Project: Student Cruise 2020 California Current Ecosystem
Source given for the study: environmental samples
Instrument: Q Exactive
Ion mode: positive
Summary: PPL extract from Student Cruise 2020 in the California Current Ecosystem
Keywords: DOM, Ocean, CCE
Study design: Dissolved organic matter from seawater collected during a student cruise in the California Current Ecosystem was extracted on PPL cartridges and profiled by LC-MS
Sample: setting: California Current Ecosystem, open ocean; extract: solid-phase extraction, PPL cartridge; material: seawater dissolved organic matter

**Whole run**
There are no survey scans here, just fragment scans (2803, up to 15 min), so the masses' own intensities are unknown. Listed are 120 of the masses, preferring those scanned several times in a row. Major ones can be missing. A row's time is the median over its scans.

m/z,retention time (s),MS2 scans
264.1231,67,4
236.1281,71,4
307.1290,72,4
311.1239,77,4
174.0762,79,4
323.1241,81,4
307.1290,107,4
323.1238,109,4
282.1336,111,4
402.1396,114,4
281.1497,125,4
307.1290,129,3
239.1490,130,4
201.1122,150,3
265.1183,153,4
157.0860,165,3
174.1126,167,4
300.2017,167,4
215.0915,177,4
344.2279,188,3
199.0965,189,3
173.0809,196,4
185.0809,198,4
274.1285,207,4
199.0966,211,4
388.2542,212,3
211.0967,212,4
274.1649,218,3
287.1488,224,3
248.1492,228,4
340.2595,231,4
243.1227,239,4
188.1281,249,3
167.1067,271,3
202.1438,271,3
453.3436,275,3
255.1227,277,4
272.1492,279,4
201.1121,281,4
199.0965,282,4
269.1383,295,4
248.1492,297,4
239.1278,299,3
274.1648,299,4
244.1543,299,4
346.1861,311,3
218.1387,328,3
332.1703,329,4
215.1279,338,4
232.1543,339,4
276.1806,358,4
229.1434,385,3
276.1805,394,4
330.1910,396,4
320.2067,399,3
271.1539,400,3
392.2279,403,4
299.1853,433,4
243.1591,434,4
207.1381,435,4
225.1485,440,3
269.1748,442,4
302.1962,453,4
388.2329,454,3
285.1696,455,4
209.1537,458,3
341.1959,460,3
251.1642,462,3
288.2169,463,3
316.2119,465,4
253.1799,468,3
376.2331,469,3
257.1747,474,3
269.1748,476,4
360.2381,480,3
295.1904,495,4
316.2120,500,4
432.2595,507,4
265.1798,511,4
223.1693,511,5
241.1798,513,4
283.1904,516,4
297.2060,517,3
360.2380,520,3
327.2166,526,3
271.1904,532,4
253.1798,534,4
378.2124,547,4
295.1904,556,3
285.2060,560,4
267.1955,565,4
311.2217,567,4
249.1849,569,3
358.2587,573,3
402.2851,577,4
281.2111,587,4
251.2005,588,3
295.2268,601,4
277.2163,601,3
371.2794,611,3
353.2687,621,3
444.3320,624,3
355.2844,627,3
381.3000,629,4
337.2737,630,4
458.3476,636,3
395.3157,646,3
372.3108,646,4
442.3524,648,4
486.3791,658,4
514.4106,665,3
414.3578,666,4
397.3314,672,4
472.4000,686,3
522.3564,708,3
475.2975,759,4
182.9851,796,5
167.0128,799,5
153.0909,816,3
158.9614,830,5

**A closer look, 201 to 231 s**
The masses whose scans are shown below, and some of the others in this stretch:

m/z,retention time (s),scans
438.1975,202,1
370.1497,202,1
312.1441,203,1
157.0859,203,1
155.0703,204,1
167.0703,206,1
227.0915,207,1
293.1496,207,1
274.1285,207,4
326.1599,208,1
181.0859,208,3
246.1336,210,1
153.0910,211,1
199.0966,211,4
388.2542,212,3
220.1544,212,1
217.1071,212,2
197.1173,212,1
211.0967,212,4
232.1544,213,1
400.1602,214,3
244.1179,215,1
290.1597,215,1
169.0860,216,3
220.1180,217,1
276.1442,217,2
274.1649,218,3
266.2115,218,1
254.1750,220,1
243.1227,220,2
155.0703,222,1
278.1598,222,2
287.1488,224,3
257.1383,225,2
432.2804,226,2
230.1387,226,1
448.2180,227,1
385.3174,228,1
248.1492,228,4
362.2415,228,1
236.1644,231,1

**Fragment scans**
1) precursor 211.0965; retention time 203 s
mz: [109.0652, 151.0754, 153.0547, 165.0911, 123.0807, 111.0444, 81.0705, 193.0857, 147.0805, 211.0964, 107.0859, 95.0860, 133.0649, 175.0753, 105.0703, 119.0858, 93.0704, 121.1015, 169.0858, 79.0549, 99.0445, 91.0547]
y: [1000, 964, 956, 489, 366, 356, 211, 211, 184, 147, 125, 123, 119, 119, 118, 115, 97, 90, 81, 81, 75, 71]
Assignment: Ion formula C11H15O4+; adduct and structure open.
Peaks: 211.0964 C11H15O4+ precursor | 193.0857 C11H13O3+ loss of H2O | 175.0753 C11H11O2+ loss of 2 H2O | 169.0858 C9H13O3+ loss of C2H2O | 165.0911 C10H13O2+ loss of CH2O2 | 153.0547 C8H9O3+ loss of C3H6O | 151.0754 C9H11O2+ loss of C2H4O2 | 147.0805 C10H11O+ loss of CH2O2 + H2O | 133.0649 C9H9O+ loss of C2H6O3 | 119.0858 C9H11+ loss of C2H4O4 | 111.0444 C6H7O2+ | 109.0652 C7H9O+ | 107.0859 C8H11+ | 105.0703 C8H9+ | 99.0445 C5H7O2+ | 95.0860 C7H11+ | 93.0704 C7H9+ | 91.0547 C7H7+ | 81.0705 C6H9+ | 79.0549 C6H7+

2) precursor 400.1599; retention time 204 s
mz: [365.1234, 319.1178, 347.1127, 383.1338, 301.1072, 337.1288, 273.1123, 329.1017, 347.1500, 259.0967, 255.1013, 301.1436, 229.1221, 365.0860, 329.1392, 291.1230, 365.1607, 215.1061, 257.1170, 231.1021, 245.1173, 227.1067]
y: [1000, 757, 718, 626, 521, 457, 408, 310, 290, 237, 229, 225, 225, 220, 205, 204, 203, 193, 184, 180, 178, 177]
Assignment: Likely formula C18H22O9 ([M+NH4]+, ion C18H26NO9+).
Peaks: 383.1338 C18H23O9+ loss of NH3 | 365.1234 C18H21O8+ loss of H2O + NH3 | 347.1127 C18H19O7+ loss of 2 H2O + NH3 | 337.1288 C17H21O7+ loss of CH5NO2 | 319.1178 C17H19O6+ | 301.1072 C17H17O5+ | 291.1230 C16H19O5+ | 273.1123 C16H17O4+ | 259.0967 C15H15O4+ | 257.1170 C16H17O3+ | 255.1013 C16H15O3+ | 245.1173 C15H17O3+ | 231.1021 C14H15O3+ | 229.1221 C15H17O2+ | 227.1067 C15H15O2+

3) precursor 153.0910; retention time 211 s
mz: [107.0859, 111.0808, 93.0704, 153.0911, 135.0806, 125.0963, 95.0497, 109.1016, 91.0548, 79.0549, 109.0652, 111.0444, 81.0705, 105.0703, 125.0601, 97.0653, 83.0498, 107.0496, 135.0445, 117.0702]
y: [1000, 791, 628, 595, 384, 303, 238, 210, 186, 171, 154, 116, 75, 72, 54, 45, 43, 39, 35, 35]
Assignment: Ion formula C9H13O2+; adduct and structure open.
Peaks: 153.0911 C9H13O2+ precursor | 135.0806 C9H11O+ loss of H2O | 125.0601 C7H9O2+ loss of C2H4 | 111.0808 C7H11O+ loss of C2H2O | 111.0444 C6H7O2+ loss of C3H6 | 109.1016 C8H13+ loss of CO2 | 109.0652 C7H9O+ loss of C2H4O | 107.0859 C8H11+ loss of CH2O2 | 105.0703 C8H9+ loss of CH4O2 | 97.0653 C6H9O+ loss of C3H4O | 95.0497 C6H7O+ loss of C3H6O | 93.0704 C7H9+ loss of C2H4O2 | 91.0548 C7H7+ loss of C2H6O2 | 83.0498 C5H7O+ loss of C4H6O | 81.0705 C6H9+ loss of C3H4O2 | 79.0549 C6H7+ loss of C3H6O2

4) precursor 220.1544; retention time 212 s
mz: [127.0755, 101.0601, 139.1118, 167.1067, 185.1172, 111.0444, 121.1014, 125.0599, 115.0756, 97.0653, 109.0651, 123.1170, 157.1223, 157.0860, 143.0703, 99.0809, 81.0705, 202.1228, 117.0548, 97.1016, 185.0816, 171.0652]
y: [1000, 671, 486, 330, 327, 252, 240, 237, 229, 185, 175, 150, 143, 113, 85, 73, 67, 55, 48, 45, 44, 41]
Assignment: Likely formula C10H18O4 ([M+NH4]+, ion C10H22NO4+).
Peaks: 185.1172 C10H17O3+ loss of H2O + NH3 | 167.1067 C10H15O2+ loss of 2 H2O + NH3 | 157.1223 C9H17O2+ loss of CH5NO2 | 157.0860 C8H13O3+ | 143.0703 C7H11O3+ | 139.1118 C9H15O+ | 127.0755 C7H11O2+ | 125.0599 C7H9O2+ | 117.0548 C5H9O3+ | 115.0756 C6H11O2+ | 111.0444 C6H7O2+ | 109.0651 C7H9O+ | 101.0601 C5H9O2+ | 99.0809 C6H11O+ | 97.1016 C7H13+ | 97.0653 C6H9O+ | 81.0705 C6H9+

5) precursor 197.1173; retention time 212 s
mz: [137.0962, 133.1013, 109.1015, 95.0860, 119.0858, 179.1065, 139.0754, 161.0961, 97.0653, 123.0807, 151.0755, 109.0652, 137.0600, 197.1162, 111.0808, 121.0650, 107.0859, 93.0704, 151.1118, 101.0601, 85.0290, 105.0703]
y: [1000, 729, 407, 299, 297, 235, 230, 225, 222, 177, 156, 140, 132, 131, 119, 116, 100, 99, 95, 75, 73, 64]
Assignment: Ion formula C11H17O3+; adduct and structure open.
Peaks: 197.1162 C11H17O3+ precursor | 179.1065 C11H15O2+ loss of H2O | 161.0961 C11H13O+ loss of 2 H2O | 151.1118 C10H15O+ loss of CH2O2 | 151.0755 C9H11O2+ loss of C2H6O | 137.0600 C8H9O2+ loss of C3H8O | 121.0650 C8H9O+ loss of C3H8O2 | 119.0858 C9H11+ loss of C2H6O3 | 111.0808 C7H11O+ loss of C4H6O2 | 109.1015 C8H13+ loss of C3H4O3 | 109.0652 C7H9O+ loss of C4H8O2 | 107.0859 C8H11+ loss of C3H6O3 | 105.0703 C8H9+ loss of C3H8O3 | 101.0601 C5H9O2+ loss of C6H8O | 97.0653 C6H9O+ | 95.0860 C7H11+ | 93.0704 C7H9+ | 85.0290 C4H5O2+

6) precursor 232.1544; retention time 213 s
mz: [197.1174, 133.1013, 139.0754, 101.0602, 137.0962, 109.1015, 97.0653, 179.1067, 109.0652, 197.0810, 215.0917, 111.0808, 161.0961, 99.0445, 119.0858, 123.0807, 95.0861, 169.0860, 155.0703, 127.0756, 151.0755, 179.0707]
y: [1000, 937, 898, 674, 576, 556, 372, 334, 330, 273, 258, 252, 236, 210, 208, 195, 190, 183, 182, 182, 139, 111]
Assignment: Ion formula C11H22NO4+; adduct and structure open.
Peaks: 197.1174 C11H17O3+ loss of H2O + NH3 | 179.1067 C11H15O2+ loss of 2 H2O + NH3 | 169.0860 C9H13O3+ | 161.0961 C11H13O+ | 155.0703 C8H11O3+ | 151.0755 C9H11O2+ | 127.0756 C7H11O2+ | 119.0858 C9H11+ | 111.0808 C7H11O+ | 109.1015 C8H13+ | 109.0652 C7H9O+ | 101.0602 C5H9O2+ | 99.0445 C5H7O2+ | 97.0653 C6H9O+ | 95.0861 C7H11+

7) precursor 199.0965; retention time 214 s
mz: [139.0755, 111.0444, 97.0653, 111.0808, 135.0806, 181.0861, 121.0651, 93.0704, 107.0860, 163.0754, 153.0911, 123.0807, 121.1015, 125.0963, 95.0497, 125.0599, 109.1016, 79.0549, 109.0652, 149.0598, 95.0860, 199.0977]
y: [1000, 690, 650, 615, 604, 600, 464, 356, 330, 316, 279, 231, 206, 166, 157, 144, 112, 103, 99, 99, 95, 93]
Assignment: Ion formula C10H15O4+; adduct and structure open.
Peaks: 199.0977 C10H15O4+ precursor | 181.0861 C10H13O3+ loss of H2O | 163.0754 C10H11O2+ loss of 2 H2O | 153.0911 C9H13O2+ loss of CH2O2 | 149.0598 C9H9O2+ | 135.0806 C9H11O+ loss of CH2O2 + H2O | 125.0599 C7H9O2+ loss of C3H6O2 | 121.0651 C8H9O+ loss of C2H6O3 | 111.0808 C7H11O+ loss of C3H4O3 | 111.0444 C6H7O2+ loss of C4H8O2 | 109.1016 C8H13+ loss of C2H2O4 | 109.0652 C7H9O+ loss of C3H6O3 | 107.0860 C8H11+ loss of C2H4O4 | 97.0653 C6H9O+ | 95.0860 C7H11+ | 95.0497 C6H7O+ | 93.0704 C7H9+ | 79.0549 C6H7+

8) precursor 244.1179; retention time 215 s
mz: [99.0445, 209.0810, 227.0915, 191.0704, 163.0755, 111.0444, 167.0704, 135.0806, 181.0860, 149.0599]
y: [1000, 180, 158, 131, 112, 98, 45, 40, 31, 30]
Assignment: Ion formula C11H18NO5+; adduct and structure open.
Peaks: 227.0915 C11H15O5+ loss of NH3 | 209.0810 C11H13O4+ loss of H2O + NH3 | 191.0704 C11H11O3+ loss of 2 H2O + NH3 | 167.0704 C9H11O3+ loss of C2H7NO2 | 163.0755 C10H11O2+ | 111.0444 C6H7O2+ | 99.0445 C5H7O2+

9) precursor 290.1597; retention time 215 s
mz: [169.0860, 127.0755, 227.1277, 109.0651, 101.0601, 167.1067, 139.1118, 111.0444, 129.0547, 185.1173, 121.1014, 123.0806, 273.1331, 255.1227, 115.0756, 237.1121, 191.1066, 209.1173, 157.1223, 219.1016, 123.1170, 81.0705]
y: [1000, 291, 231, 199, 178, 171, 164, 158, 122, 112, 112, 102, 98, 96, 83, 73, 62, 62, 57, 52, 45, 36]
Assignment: Ion formula C13H24NO6+; adduct and structure open.
Peaks: 273.1331 C13H21O6+ loss of NH3 | 255.1227 C13H19O5+ loss of H2O + NH3 | 237.1121 C13H17O4+ loss of 2 H2O + NH3 | 227.1277 C12H19O4+ loss of CH5NO2 | 219.1016 C13H15O3+ | 209.1173 C12H17O3+ | 191.1066 C12H15O2+ | 185.1173 C10H17O3+ | 169.0860 C9H13O3+ | 167.1067 C10H15O2+ | 157.1223 C9H17O2+ | 139.1118 C9H15O+ | 129.0547 C6H9O3+ | 127.0755 C7H11O2+ | 115.0756 C6H11O2+ | 111.0444 C6H7O2+ | 109.0651 C7H9O+ | 101.0601 C5H9O2+

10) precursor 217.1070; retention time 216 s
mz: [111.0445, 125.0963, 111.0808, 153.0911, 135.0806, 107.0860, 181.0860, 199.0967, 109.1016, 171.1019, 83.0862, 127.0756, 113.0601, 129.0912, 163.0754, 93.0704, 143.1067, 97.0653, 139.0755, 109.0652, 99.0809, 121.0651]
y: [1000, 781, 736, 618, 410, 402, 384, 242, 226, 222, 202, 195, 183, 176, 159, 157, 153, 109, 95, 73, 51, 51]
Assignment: Ion formula C10H17O5+; adduct and structure open.
Peaks: 199.0967 C10H15O4+ loss of H2O | 181.0860 C10H13O3+ loss of 2 H2O | 171.1019 C9H15O3+ loss of CH2O2 | 163.0754 C10H11O2+ loss of 3 H2O | 153.0911 C9H13O2+ loss of CH2O2 + H2O | 143.1067 C8H15O2+ loss of C2H2O3 | 135.0806 C9H11O+ | 129.0912 C7H13O2+ loss of C3H4O3 | 127.0756 C7H11O2+ loss of C3H6O3 | 121.0651 C8H9O+ | 113.0601 C6H9O2+ | 111.0808 C7H11O+ | 111.0445 C6H7O2+ | 109.1016 C8H13+ | 109.0652 C7H9O+ | 107.0860 C8H11+ | 99.0809 C6H11O+ | 97.0653 C6H9O+ | 93.0704 C7H9+ | 83.0862 C6H11+

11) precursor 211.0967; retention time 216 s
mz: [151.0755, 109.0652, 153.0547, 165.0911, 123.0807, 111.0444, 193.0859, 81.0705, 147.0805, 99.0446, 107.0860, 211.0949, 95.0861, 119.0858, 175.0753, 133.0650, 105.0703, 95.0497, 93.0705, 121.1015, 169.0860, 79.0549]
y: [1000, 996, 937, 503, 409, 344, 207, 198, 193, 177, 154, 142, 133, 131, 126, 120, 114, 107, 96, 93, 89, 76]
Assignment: Likely formula C11H14O4 ([M+H]+, ion C11H15O4+).
Peaks: 211.0949 C11H15O4+ precursor | 193.0859 C11H13O3+ loss of H2O | 175.0753 C11H11O2+ loss of 2 H2O | 169.0860 C9H13O3+ loss of C2H2O | 165.0911 C10H13O2+ loss of CH2O2 | 153.0547 C8H9O3+ loss of C3H6O | 151.0755 C9H11O2+ loss of C2H4O2 | 147.0805 C10H11O+ loss of CH2O2 + H2O | 133.0650 C9H9O+ loss of C2H6O3 | 119.0858 C9H11+ loss of C2H4O4 | 111.0444 C6H7O2+ | 109.0652 C7H9O+ | 107.0860 C8H11+ | 105.0703 C8H9+ | 99.0446 C5H7O2+ | 95.0861 C7H11+ | 95.0497 C6H7O+ | 93.0705 C7H9+ | 81.0705 C6H9+ | 79.0549 C6H7+

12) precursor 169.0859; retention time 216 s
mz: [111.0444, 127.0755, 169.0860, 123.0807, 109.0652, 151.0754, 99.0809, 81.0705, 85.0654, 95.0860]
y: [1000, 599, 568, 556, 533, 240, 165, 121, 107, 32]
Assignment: Ion formula C9H13O3+; adduct and structure open.
Peaks: 169.0860 C9H13O3+ precursor | 151.0754 C9H11O2+ loss of H2O | 127.0755 C7H11O2+ loss of C2H2O | 111.0444 C6H7O2+ loss of C3H6O | 109.0652 C7H9O+ loss of C2H4O2 | 99.0809 C6H11O+ loss of C3H2O2 | 85.0654 C5H9O+ loss of C4H4O2 | 81.0705 C6H9+ loss of C3H4O3

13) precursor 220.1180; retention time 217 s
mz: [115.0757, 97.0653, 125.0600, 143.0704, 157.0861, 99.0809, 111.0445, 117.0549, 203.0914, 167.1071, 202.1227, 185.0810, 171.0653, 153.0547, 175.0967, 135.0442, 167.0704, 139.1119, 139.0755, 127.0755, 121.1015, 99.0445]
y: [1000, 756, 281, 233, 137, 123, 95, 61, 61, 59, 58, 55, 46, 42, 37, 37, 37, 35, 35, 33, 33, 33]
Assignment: Ion formula C9H18NO5+; adduct and structure open.
Peaks: 203.0914 C9H15O5+ loss of NH3 | 185.0810 C9H13O4+ loss of H2O + NH3 | 171.0653 C8H11O4+ | 157.0861 C8H13O3+ loss of CH5NO2 | 153.0547 C8H9O3+ | 143.0704 C7H11O3+ loss of C2H7NO2 | 125.0600 C7H9O2+ | 117.0549 C5H9O3+ | 115.0757 C6H11O2+ | 111.0445 C6H7O2+ | 99.0809 C6H11O+ | 97.0653 C6H9O+

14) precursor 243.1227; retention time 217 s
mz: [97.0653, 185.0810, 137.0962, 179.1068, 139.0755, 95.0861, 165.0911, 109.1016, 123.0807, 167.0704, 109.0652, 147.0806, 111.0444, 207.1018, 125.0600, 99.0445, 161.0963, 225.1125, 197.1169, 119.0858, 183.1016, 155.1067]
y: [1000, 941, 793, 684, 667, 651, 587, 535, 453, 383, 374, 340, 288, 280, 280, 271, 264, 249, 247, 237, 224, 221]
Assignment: Ion formula C12H19O5+; adduct and structure open.
Peaks: 225.1125 C12H17O4+ loss of H2O | 207.1018 C12H15O3+ loss of 2 H2O | 197.1169 C11H17O3+ loss of CH2O2 | 185.0810 C9H13O4+ loss of C3H6O | 183.1016 C10H15O3+ loss of C2H4O2 | 179.1068 C11H15O2+ loss of CH2O2 + H2O | 167.0704 C9H11O3+ loss of C3H8O2 | 165.0911 C10H13O2+ loss of C2H6O3 | 161.0963 C11H13O+ | 155.1067 C9H15O2+ loss of C3H4O3 | 147.0806 C10H11O+ | 125.0600 C7H9O2+ | 119.0858 C9H11+ | 111.0444 C6H7O2+ | 109.1016 C8H13+ | 109.0652 C7H9O+ | 99.0445 C5H7O2+ | 97.0653 C6H9O+ | 95.0861 C7H11+

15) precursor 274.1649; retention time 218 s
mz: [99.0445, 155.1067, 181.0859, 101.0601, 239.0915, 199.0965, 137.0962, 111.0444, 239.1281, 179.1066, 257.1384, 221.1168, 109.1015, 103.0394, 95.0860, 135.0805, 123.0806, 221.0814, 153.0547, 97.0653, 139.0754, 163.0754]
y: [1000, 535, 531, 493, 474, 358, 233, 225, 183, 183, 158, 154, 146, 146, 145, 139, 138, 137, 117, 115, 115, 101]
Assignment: Ion formula C13H24NO5+; adduct and structure open.
Peaks: 257.1384 C13H21O5+ loss of NH3 | 239.1281 C13H19O4+ loss of H2O + NH3 | 199.0965 C10H15O4+ loss of C3H9NO | 181.0859 C10H13O3+ | 179.1066 C11H15O2+ | 163.0754 C10H11O2+ | 155.1067 C9H15O2+ | 135.0805 C9H11O+ | 111.0444 C6H7O2+ | 109.1015 C8H13+ | 103.0394 C4H7O3+ | 101.0601 C5H9O2+ | 99.0445 C5H7O2+ | 97.0653 C6H9O+ | 95.0860 C7H11+

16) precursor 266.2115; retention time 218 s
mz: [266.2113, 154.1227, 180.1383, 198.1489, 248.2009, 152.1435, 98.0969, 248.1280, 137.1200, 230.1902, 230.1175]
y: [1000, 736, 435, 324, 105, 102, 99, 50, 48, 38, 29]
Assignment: Ion formula C16H28NO2+; adduct and structure open.
Peaks: 266.2113 C16H28NO2+ precursor | 248.2009 C16H26NO+ loss of H2O | 230.1902 C16H24N+ loss of 2 H2O | 198.1489 C11H20NO2+ loss of C5H8 | 180.1383 C11H18NO+ loss of C5H10O | 154.1227 C9H16NO+ | 152.1435 C10H18N+ | 98.0969 C6H12N+

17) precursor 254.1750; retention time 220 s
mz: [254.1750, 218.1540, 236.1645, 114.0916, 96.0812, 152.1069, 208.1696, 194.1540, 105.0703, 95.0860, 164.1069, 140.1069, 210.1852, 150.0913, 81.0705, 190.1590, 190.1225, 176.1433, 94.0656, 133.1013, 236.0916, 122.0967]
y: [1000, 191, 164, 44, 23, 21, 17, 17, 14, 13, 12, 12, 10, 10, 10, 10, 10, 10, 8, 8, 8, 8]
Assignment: Likely formula C14H23NO3 ([M+H]+, ion C14H24NO3+).
Peaks: 254.1750 C14H24NO3+ precursor | 236.1645 C14H22NO2+ loss of H2O | 218.1540 C14H20NO+ loss of 2 H2O | 210.1852 C13H24NO+ loss of CO2 | 208.1696 C13H22NO+ loss of CH2O2 | 194.1540 C12H20NO+ loss of C2H4O2 | 190.1590 C13H20N+ loss of CH2O2 + H2O | 190.1225 C12H16NO+ | 176.1433 C12H18N+ loss of C2H6O3 | 164.1069 C10H14NO+ loss of C4H10O2 | 152.1069 C9H14NO+ | 150.0913 C9H12NO+ | 140.1069 C8H14NO+ | 122.0967 C8H12N+ | 114.0916 C6H12NO+ | 105.0703 C8H9+ | 96.0812 C6H10N+ | 95.0860 C7H11+ | 94.0656 C6H8N+ | 81.0705 C6H9+

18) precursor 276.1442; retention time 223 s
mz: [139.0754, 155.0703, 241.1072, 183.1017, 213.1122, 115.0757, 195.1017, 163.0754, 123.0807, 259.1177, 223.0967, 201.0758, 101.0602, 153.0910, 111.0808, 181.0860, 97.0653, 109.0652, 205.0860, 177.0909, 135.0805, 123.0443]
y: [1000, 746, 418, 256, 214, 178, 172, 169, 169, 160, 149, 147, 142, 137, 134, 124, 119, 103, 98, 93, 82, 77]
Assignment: Ion formula C12H22NO6+; adduct and structure open.
Peaks: 259.1177 C12H19O6+ loss of NH3 | 241.1072 C12H17O5+ loss of H2O + NH3 | 223.0967 C12H15O4+ loss of 2 H2O + NH3 | 213.1122 C11H17O4+ loss of CH5NO2 | 205.0860 C12H13O3+ | 201.0758 C9H13O5+ loss of C3H9NO | 195.1017 C11H15O3+ | 183.1017 C10H15O3+ loss of C2H7NO3 | 181.0860 C10H13O3+ | 177.0909 C11H13O2+ | 163.0754 C10H11O2+ | 155.0703 C8H11O3+ | 153.0910 C9H13O2+ | 135.0805 C9H11O+ | 123.0443 C7H7O2+ | 115.0757 C6H11O2+ | 111.0808 C7H11O+ | 109.0652 C7H9O+ | 101.0602 C5H9O2+ | 97.0653 C6H9O+

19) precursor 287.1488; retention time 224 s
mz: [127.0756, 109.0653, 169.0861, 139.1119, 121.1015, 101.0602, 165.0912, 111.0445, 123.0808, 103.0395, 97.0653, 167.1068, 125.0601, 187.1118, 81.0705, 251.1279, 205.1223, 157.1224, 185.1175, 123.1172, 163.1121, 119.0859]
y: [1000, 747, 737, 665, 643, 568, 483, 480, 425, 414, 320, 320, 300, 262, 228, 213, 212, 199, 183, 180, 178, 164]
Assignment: Likely formula C14H22O6 ([M+H]+, ion C14H23O6+).
Peaks: 251.1279 C14H19O4+ loss of 2 H2O | 205.1223 C13H17O2+ | 187.1118 C13H15O+ | 185.1175 C10H17O3+ | 169.0861 C9H13O3+ | 167.1068 C10H15O2+ | 165.0912 C10H13O2+ | 163.1121 C11H15O+ | 157.1224 C9H17O2+ | 139.1119 C9H15O+ | 127.0756 C7H11O2+ | 125.0601 C7H9O2+ | 119.0859 C9H11+ | 111.0445 C6H7O2+ | 109.0653 C7H9O+ | 103.0395 C4H7O3+ | 101.0602 C5H9O2+ | 97.0653 C6H9O+ | 81.0705 C6H9+

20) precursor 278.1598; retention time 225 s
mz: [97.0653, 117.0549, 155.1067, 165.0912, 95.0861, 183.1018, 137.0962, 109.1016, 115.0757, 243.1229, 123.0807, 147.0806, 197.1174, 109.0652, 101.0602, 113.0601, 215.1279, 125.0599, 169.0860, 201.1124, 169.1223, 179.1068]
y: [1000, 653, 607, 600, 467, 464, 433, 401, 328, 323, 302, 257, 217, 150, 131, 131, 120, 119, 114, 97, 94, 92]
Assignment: Ion formula C12H24NO6+; adduct and structure open.
Peaks: 243.1229 C12H19O5+ loss of H2O + NH3 | 215.1279 C11H19O4+ loss of CH5NO2 | 201.1124 C10H17O4+ loss of C2H7NO2 | 197.1174 C11H17O3+ | 183.1018 C10H15O3+ | 179.1068 C11H15O2+ | 169.1223 C10H17O2+ | 169.0860 C9H13O3+ | 165.0912 C10H13O2+ | 155.1067 C9H15O2+ | 147.0806 C10H11O+ | 125.0599 C7H9O2+ | 117.0549 C5H9O3+ | 115.0757 C6H11O2+ | 113.0601 C6H9O2+ | 109.1016 C8H13+ | 109.0652 C7H9O+ | 101.0602 C5H9O2+ | 97.0653 C6H9O+ | 95.0861 C7H11+

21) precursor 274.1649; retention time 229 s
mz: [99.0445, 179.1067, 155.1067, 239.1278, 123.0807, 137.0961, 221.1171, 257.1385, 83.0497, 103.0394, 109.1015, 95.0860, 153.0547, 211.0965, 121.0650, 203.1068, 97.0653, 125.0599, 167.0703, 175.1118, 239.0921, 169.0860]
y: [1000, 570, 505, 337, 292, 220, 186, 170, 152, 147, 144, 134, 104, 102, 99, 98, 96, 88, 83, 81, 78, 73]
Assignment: Ion formula C13H24NO5+; adduct and structure open.
Peaks: 257.1385 C13H21O5+ loss of NH3 | 239.1278 C13H19O4+ loss of H2O + NH3 | 221.1171 C13H17O3+ loss of 2 H2O + NH3 | 211.0965 C11H15O4+ | 203.1068 C13H15O2+ | 179.1067 C11H15O2+ | 175.1118 C12H15O+ | 169.0860 C9H13O3+ | 155.1067 C9H15O2+ | 125.0599 C7H9O2+ | 121.0650 C8H9O+ | 109.1015 C8H13+ | 103.0394 C4H7O3+ | 99.0445 C5H7O2+ | 97.0653 C6H9O+ | 95.0860 C7H11+ | 83.0497 C5H7O+

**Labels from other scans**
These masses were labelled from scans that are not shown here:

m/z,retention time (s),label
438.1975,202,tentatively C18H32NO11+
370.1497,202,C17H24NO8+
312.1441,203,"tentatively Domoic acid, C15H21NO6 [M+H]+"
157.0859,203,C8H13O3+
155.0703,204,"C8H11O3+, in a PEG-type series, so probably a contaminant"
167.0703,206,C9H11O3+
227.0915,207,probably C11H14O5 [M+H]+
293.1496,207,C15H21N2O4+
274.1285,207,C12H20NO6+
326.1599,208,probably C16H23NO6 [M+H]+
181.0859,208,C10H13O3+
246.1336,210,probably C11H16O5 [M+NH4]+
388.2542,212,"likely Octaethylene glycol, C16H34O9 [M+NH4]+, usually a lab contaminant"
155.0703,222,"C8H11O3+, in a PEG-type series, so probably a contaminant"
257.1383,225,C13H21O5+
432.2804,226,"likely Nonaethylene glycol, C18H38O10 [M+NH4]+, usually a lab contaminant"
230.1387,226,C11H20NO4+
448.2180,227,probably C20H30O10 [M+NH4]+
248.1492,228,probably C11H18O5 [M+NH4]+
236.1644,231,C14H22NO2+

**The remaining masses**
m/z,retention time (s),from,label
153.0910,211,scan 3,C9H13O2+
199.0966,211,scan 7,"C10H15O4+, in a PEG-type series, so probably a contaminant"
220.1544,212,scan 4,probably C10H18O4 [M+NH4]+
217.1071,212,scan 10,C10H17O5+
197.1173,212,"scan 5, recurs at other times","C11H17O3+ (perhaps background, or a peak's tail)"
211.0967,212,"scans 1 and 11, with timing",probably [M+H-H2O]+ of the molecule that gives 246.1336 (C11H16O5)
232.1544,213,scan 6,C11H22NO4+
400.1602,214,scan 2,probably C18H22O9 [M+NH4]+
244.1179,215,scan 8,C11H18NO5+
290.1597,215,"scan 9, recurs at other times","C13H24NO6+ (perhaps background, or a peak's tail)"
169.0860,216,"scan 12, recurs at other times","C9H13O3+ (perhaps background, or a peak's tail)"
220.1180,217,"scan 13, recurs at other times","C9H18NO5+ (perhaps background, or a peak's tail)"
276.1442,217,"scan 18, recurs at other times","C12H22NO6+ (perhaps background, or a peak's tail)"
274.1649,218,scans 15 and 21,C13H24NO5+
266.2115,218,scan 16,C16H28NO2+
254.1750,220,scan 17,probably C14H23NO3 [M+H]+
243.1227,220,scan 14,"C12H19O5+, in a PEG-type series, so probably a contaminant"
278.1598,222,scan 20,C12H24NO6+
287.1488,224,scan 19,"probably C14H22O6 [M+H]+, in a PEG-type series, so probably a contaminant"
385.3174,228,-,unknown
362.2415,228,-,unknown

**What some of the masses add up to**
- At 210 s, 2 masses probably come from one molecule, C11H16O5: 246.1336 [M+NH4]+ and 211.0967 [M+H-H2O]+.